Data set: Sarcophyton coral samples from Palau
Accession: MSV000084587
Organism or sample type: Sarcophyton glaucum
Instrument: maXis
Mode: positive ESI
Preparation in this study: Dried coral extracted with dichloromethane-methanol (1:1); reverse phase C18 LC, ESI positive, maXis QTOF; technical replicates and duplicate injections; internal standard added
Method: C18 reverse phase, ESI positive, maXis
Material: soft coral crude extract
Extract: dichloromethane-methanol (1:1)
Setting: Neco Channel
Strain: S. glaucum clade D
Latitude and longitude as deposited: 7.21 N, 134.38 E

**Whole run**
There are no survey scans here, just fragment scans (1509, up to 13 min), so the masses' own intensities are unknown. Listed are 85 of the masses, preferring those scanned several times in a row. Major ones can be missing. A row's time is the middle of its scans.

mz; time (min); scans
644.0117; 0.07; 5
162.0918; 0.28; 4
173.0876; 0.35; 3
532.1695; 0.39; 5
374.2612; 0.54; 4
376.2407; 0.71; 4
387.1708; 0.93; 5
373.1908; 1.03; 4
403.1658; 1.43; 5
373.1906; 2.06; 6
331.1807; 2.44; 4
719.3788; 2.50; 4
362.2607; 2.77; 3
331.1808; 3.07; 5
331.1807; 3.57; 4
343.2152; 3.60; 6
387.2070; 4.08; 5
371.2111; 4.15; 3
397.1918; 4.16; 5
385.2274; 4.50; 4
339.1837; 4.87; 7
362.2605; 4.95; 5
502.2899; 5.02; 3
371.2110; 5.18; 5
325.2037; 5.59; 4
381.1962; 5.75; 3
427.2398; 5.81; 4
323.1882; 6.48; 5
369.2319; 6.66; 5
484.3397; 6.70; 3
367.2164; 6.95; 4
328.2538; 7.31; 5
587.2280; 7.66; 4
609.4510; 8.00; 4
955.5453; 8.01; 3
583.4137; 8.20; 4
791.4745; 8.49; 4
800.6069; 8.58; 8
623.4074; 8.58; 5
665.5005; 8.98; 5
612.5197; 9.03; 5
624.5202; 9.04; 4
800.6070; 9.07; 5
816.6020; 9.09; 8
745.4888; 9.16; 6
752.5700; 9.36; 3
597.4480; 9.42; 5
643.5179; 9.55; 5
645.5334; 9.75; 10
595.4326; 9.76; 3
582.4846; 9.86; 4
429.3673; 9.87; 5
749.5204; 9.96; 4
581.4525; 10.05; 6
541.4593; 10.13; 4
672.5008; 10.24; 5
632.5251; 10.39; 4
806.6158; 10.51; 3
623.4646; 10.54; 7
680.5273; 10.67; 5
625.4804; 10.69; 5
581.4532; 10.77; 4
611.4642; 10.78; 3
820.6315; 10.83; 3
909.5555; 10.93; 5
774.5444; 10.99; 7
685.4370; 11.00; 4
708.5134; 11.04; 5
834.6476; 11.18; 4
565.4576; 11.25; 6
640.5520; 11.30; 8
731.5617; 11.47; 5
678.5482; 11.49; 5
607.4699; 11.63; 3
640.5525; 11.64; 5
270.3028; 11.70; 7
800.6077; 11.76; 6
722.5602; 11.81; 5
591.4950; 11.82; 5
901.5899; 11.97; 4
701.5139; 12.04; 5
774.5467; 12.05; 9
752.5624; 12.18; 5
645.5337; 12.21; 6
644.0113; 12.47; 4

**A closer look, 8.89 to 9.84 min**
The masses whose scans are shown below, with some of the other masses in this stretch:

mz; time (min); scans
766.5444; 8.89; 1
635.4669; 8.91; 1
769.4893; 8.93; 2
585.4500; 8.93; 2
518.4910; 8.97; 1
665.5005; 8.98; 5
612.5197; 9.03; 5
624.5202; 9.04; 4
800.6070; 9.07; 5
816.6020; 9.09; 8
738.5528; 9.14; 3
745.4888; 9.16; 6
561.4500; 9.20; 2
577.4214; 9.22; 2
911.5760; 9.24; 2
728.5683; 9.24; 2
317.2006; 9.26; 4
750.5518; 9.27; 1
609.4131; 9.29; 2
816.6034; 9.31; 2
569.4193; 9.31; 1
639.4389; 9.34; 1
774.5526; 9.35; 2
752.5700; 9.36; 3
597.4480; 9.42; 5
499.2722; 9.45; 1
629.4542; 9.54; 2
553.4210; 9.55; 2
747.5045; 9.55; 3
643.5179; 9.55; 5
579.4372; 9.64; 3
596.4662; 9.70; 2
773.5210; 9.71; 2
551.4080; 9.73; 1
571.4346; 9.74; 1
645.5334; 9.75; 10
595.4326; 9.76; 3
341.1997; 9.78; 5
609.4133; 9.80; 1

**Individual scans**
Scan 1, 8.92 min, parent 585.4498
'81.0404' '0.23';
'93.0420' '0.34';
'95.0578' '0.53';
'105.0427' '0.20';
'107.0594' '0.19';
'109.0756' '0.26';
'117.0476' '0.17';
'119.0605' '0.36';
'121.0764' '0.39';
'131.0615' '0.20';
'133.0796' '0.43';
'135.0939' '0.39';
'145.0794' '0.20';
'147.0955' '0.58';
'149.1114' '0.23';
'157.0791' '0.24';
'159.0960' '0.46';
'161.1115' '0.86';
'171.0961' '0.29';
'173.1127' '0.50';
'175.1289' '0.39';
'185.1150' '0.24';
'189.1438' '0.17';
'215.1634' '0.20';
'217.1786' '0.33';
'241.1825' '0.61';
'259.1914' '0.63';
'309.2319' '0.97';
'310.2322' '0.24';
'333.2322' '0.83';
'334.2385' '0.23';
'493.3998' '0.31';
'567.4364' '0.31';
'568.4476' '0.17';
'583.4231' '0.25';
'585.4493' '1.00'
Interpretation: Small ions: 119.0605 C7H7N2+, 109.0756 C6H9N2+.

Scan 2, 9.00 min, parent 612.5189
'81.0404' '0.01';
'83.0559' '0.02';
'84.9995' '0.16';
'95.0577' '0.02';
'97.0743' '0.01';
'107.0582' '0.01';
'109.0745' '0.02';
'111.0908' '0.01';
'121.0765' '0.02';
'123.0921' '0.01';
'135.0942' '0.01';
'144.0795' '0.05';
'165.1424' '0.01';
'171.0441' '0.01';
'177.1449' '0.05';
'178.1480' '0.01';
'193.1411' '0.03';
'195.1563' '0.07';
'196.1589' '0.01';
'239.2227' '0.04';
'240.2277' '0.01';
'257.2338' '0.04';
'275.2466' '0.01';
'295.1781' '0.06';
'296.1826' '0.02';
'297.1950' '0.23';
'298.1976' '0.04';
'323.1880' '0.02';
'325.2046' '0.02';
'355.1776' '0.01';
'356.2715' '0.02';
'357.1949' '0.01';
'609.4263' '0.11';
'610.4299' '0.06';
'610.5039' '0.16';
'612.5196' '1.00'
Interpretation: Small ions: 123.0921 C7H11N2+.

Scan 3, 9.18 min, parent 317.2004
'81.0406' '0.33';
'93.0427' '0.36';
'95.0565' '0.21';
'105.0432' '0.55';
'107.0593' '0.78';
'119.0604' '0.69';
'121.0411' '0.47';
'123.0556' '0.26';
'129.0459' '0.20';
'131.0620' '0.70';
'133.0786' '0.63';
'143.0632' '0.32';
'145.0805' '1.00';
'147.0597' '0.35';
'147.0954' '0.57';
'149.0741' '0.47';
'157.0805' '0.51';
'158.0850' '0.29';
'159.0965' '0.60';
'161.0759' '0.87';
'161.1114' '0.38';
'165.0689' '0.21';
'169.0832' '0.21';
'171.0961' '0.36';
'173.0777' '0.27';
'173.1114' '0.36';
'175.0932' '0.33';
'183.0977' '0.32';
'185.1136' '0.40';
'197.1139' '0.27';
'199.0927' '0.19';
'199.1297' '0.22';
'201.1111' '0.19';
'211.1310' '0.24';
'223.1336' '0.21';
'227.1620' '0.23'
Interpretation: Small ions: 119.0604 C7H7N2+.

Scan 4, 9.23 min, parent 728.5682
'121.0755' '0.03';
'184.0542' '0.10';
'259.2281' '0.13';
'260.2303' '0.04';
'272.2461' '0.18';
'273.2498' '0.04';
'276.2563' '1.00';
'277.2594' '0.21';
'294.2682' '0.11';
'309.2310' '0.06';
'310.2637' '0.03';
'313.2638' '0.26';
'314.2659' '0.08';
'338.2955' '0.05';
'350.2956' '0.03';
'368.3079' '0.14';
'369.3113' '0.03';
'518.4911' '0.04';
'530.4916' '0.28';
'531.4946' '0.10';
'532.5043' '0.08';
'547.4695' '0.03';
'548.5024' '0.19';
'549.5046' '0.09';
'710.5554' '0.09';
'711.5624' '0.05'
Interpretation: Ion formula probably C41H78NO9+. This scan alone may not settle the call. Some main peaks are unassigned, so the spectrum may be mixed.

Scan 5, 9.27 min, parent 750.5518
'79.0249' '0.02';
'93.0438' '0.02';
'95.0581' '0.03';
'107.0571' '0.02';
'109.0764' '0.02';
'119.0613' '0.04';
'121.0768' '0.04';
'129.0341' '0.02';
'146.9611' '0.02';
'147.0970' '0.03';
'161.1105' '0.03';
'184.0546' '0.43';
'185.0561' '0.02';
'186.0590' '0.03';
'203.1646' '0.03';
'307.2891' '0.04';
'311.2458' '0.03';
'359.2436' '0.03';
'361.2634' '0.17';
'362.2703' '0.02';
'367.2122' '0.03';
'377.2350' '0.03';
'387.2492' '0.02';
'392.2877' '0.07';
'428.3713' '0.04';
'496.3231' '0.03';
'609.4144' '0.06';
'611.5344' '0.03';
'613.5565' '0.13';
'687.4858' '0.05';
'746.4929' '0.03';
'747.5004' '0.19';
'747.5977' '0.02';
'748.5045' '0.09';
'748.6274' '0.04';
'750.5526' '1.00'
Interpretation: Ion formula probably C41H77NNaO9+. This ion alone may not settle the call.

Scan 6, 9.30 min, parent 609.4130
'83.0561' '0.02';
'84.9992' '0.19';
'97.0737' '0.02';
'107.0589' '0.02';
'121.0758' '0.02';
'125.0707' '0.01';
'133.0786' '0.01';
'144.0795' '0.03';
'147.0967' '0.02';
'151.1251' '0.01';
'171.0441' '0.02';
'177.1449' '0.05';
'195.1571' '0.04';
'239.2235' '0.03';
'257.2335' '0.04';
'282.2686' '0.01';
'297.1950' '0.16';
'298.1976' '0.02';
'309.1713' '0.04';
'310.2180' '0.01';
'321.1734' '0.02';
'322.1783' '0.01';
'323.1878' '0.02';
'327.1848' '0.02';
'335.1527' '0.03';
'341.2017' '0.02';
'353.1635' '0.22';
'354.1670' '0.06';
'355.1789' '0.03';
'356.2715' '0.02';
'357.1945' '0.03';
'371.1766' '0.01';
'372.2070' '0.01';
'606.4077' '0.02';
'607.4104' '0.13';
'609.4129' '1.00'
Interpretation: Small ions: 125.0707 C6H9N2O+.

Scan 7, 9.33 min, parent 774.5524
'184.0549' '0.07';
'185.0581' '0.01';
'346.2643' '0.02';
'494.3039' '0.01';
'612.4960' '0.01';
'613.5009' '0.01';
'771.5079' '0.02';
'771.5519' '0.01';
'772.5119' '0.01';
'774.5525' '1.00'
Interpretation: Ion formula probably C43H77NNaO9+. This scan alone may not settle the call.

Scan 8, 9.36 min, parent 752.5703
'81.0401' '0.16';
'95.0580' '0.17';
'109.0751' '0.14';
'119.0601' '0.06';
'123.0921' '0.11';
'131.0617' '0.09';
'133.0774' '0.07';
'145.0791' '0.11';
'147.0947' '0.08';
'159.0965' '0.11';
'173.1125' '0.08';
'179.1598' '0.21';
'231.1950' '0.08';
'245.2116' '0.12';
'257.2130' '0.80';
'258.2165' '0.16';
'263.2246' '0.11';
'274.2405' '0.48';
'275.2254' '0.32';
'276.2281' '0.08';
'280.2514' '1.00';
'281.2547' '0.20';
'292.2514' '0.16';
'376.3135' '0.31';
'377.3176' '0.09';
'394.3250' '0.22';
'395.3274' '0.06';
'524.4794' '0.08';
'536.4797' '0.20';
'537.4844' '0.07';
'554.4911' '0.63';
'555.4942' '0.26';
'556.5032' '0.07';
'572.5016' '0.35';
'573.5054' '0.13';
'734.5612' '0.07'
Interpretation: Ion formula probably C43H78NO9+. This ion alone may not settle the call.

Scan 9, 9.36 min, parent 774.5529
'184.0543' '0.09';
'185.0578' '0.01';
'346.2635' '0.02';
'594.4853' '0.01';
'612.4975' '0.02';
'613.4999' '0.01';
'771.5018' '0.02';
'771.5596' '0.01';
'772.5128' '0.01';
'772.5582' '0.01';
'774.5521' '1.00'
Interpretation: Ion formula probably C43H77NNaO9+. This scan alone may not settle the call.

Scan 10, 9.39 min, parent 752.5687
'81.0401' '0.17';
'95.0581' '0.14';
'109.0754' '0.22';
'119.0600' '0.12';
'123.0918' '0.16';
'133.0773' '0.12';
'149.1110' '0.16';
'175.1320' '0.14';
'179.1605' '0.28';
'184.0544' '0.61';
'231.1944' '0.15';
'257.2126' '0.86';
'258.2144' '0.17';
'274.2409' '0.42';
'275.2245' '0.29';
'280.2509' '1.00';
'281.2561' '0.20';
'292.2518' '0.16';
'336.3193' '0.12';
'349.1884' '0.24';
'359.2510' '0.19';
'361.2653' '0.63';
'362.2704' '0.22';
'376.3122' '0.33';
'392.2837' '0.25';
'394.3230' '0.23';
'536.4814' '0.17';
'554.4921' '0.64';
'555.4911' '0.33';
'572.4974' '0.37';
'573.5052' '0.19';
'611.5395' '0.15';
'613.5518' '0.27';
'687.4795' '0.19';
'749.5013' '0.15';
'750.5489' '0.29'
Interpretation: Ion formula probably C43H78NO9+.

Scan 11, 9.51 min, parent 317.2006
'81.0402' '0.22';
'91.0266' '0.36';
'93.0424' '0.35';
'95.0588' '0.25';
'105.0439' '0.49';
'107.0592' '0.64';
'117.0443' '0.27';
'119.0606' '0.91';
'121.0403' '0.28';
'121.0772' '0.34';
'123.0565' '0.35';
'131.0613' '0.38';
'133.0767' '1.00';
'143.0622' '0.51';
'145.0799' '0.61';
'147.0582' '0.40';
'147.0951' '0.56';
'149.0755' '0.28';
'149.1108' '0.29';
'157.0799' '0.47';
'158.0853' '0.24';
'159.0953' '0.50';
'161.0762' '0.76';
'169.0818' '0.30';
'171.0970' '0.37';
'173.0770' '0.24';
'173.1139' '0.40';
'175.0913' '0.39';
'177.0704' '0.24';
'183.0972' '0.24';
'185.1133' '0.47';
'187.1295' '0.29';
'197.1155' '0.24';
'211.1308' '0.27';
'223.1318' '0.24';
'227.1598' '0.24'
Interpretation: Small ions: 119.0606 C7H7N2+, 117.0443 C7H5N2+.

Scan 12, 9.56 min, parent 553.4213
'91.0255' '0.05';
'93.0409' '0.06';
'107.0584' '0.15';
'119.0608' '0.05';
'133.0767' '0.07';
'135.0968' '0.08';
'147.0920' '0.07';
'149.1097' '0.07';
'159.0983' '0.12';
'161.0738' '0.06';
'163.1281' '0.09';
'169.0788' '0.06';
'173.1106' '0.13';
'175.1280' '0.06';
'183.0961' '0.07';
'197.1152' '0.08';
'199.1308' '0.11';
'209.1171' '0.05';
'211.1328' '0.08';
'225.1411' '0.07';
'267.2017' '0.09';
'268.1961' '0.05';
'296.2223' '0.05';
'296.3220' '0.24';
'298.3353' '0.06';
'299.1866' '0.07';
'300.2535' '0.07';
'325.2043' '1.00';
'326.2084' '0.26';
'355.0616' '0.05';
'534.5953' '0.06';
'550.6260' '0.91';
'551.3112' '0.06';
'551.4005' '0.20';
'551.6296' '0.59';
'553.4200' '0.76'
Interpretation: Small ions: 147.0920 C9H11N2+, 119.0608 C7H7N2+.

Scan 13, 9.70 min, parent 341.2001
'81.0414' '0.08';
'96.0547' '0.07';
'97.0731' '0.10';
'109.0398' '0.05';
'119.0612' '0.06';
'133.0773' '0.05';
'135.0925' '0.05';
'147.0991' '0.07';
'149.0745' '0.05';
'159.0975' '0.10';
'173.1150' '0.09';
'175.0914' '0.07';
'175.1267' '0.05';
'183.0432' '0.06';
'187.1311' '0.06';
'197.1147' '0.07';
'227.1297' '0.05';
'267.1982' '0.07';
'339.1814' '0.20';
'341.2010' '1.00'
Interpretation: Precursor loses C2H2O3 to 267.1982. Small ions: 109.0398 C5H5N2O+.

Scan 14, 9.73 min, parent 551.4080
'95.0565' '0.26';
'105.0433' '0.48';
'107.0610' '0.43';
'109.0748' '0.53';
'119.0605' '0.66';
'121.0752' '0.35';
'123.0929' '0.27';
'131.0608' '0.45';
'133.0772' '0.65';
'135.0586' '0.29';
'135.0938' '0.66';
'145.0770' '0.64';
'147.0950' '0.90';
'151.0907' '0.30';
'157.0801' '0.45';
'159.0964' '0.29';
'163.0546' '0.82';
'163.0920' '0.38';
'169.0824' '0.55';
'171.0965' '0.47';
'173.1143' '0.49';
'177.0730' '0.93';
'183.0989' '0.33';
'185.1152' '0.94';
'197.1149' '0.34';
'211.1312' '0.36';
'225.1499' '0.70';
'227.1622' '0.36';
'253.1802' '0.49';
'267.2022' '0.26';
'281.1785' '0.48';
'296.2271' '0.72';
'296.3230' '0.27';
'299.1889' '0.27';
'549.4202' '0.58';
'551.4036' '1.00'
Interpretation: Small ions: 163.0546 C13H7+, 119.0605 C7H7N2+.

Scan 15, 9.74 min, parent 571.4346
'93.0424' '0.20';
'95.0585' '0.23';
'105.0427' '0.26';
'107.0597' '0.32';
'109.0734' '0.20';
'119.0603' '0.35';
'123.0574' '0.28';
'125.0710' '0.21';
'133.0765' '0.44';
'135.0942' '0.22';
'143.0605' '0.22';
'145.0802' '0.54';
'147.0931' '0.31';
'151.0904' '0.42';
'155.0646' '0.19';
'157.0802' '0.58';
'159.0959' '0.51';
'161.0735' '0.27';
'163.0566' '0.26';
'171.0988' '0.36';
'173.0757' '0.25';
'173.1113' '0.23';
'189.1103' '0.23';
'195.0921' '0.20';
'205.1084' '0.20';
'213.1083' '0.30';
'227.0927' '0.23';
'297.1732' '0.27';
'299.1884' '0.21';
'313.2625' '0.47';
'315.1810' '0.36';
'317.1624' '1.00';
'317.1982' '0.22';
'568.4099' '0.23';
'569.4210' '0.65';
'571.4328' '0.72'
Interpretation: Small ions: 143.0605 C9H7N2+, 125.0710 C6H9N2O+, 119.0603 C7H7N2+.

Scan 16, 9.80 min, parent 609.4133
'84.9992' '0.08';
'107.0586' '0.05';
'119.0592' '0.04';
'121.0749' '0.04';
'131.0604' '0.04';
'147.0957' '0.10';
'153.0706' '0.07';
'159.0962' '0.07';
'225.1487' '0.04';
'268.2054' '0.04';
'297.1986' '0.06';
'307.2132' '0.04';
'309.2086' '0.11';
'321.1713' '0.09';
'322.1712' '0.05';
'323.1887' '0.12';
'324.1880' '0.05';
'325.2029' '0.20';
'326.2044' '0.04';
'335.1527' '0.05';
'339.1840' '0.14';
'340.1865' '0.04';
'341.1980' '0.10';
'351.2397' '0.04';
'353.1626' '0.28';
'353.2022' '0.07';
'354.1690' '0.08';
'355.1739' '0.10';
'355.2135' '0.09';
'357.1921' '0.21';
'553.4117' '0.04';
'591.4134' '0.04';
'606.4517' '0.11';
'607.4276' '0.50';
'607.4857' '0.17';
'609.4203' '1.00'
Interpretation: Unknown.

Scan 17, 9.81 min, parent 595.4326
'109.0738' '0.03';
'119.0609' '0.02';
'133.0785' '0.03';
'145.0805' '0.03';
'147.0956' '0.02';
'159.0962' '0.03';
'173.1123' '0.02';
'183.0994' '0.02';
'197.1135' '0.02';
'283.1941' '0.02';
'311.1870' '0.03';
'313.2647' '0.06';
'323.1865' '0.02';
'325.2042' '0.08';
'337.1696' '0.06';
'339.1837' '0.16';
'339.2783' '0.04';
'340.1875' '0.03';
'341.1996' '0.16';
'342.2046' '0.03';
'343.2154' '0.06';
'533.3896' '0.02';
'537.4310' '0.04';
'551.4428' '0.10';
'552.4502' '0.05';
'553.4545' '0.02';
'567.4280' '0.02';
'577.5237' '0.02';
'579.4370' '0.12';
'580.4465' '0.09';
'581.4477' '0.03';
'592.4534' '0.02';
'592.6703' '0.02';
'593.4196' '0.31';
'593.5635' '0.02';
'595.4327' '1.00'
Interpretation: Precursor loses CO2 to 551.4428. Small ions: 119.0609 C7H7N2+.

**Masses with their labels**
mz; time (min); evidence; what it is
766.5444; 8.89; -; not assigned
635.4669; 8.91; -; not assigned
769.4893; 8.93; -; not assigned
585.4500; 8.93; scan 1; not assigned
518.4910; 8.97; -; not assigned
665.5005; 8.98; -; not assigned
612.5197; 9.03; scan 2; not assigned
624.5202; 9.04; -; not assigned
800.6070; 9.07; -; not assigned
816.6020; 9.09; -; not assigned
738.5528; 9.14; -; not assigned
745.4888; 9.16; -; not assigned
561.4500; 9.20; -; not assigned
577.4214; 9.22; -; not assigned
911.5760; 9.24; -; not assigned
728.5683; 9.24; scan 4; tentatively C41H78NO9+ (the spectrum may be mixed)
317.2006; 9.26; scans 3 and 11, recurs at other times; not assigned (perhaps background, or a peak's tail)
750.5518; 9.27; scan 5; tentatively C41H77NNaO9+
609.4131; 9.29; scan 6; not assigned
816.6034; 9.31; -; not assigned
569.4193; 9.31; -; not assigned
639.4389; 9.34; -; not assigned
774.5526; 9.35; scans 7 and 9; tentatively C43H77NNaO9+
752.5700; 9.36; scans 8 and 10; tentatively C43H78NO9+
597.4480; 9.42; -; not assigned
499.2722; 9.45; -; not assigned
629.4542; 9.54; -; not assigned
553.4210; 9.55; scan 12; not assigned
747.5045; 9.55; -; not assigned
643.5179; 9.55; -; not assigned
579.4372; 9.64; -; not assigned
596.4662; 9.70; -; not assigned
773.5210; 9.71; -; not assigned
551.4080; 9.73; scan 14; not assigned
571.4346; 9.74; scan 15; not assigned
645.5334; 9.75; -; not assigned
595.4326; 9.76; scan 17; not assigned
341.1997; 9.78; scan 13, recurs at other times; not assigned (perhaps background, or a peak's tail)
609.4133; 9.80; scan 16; not assigned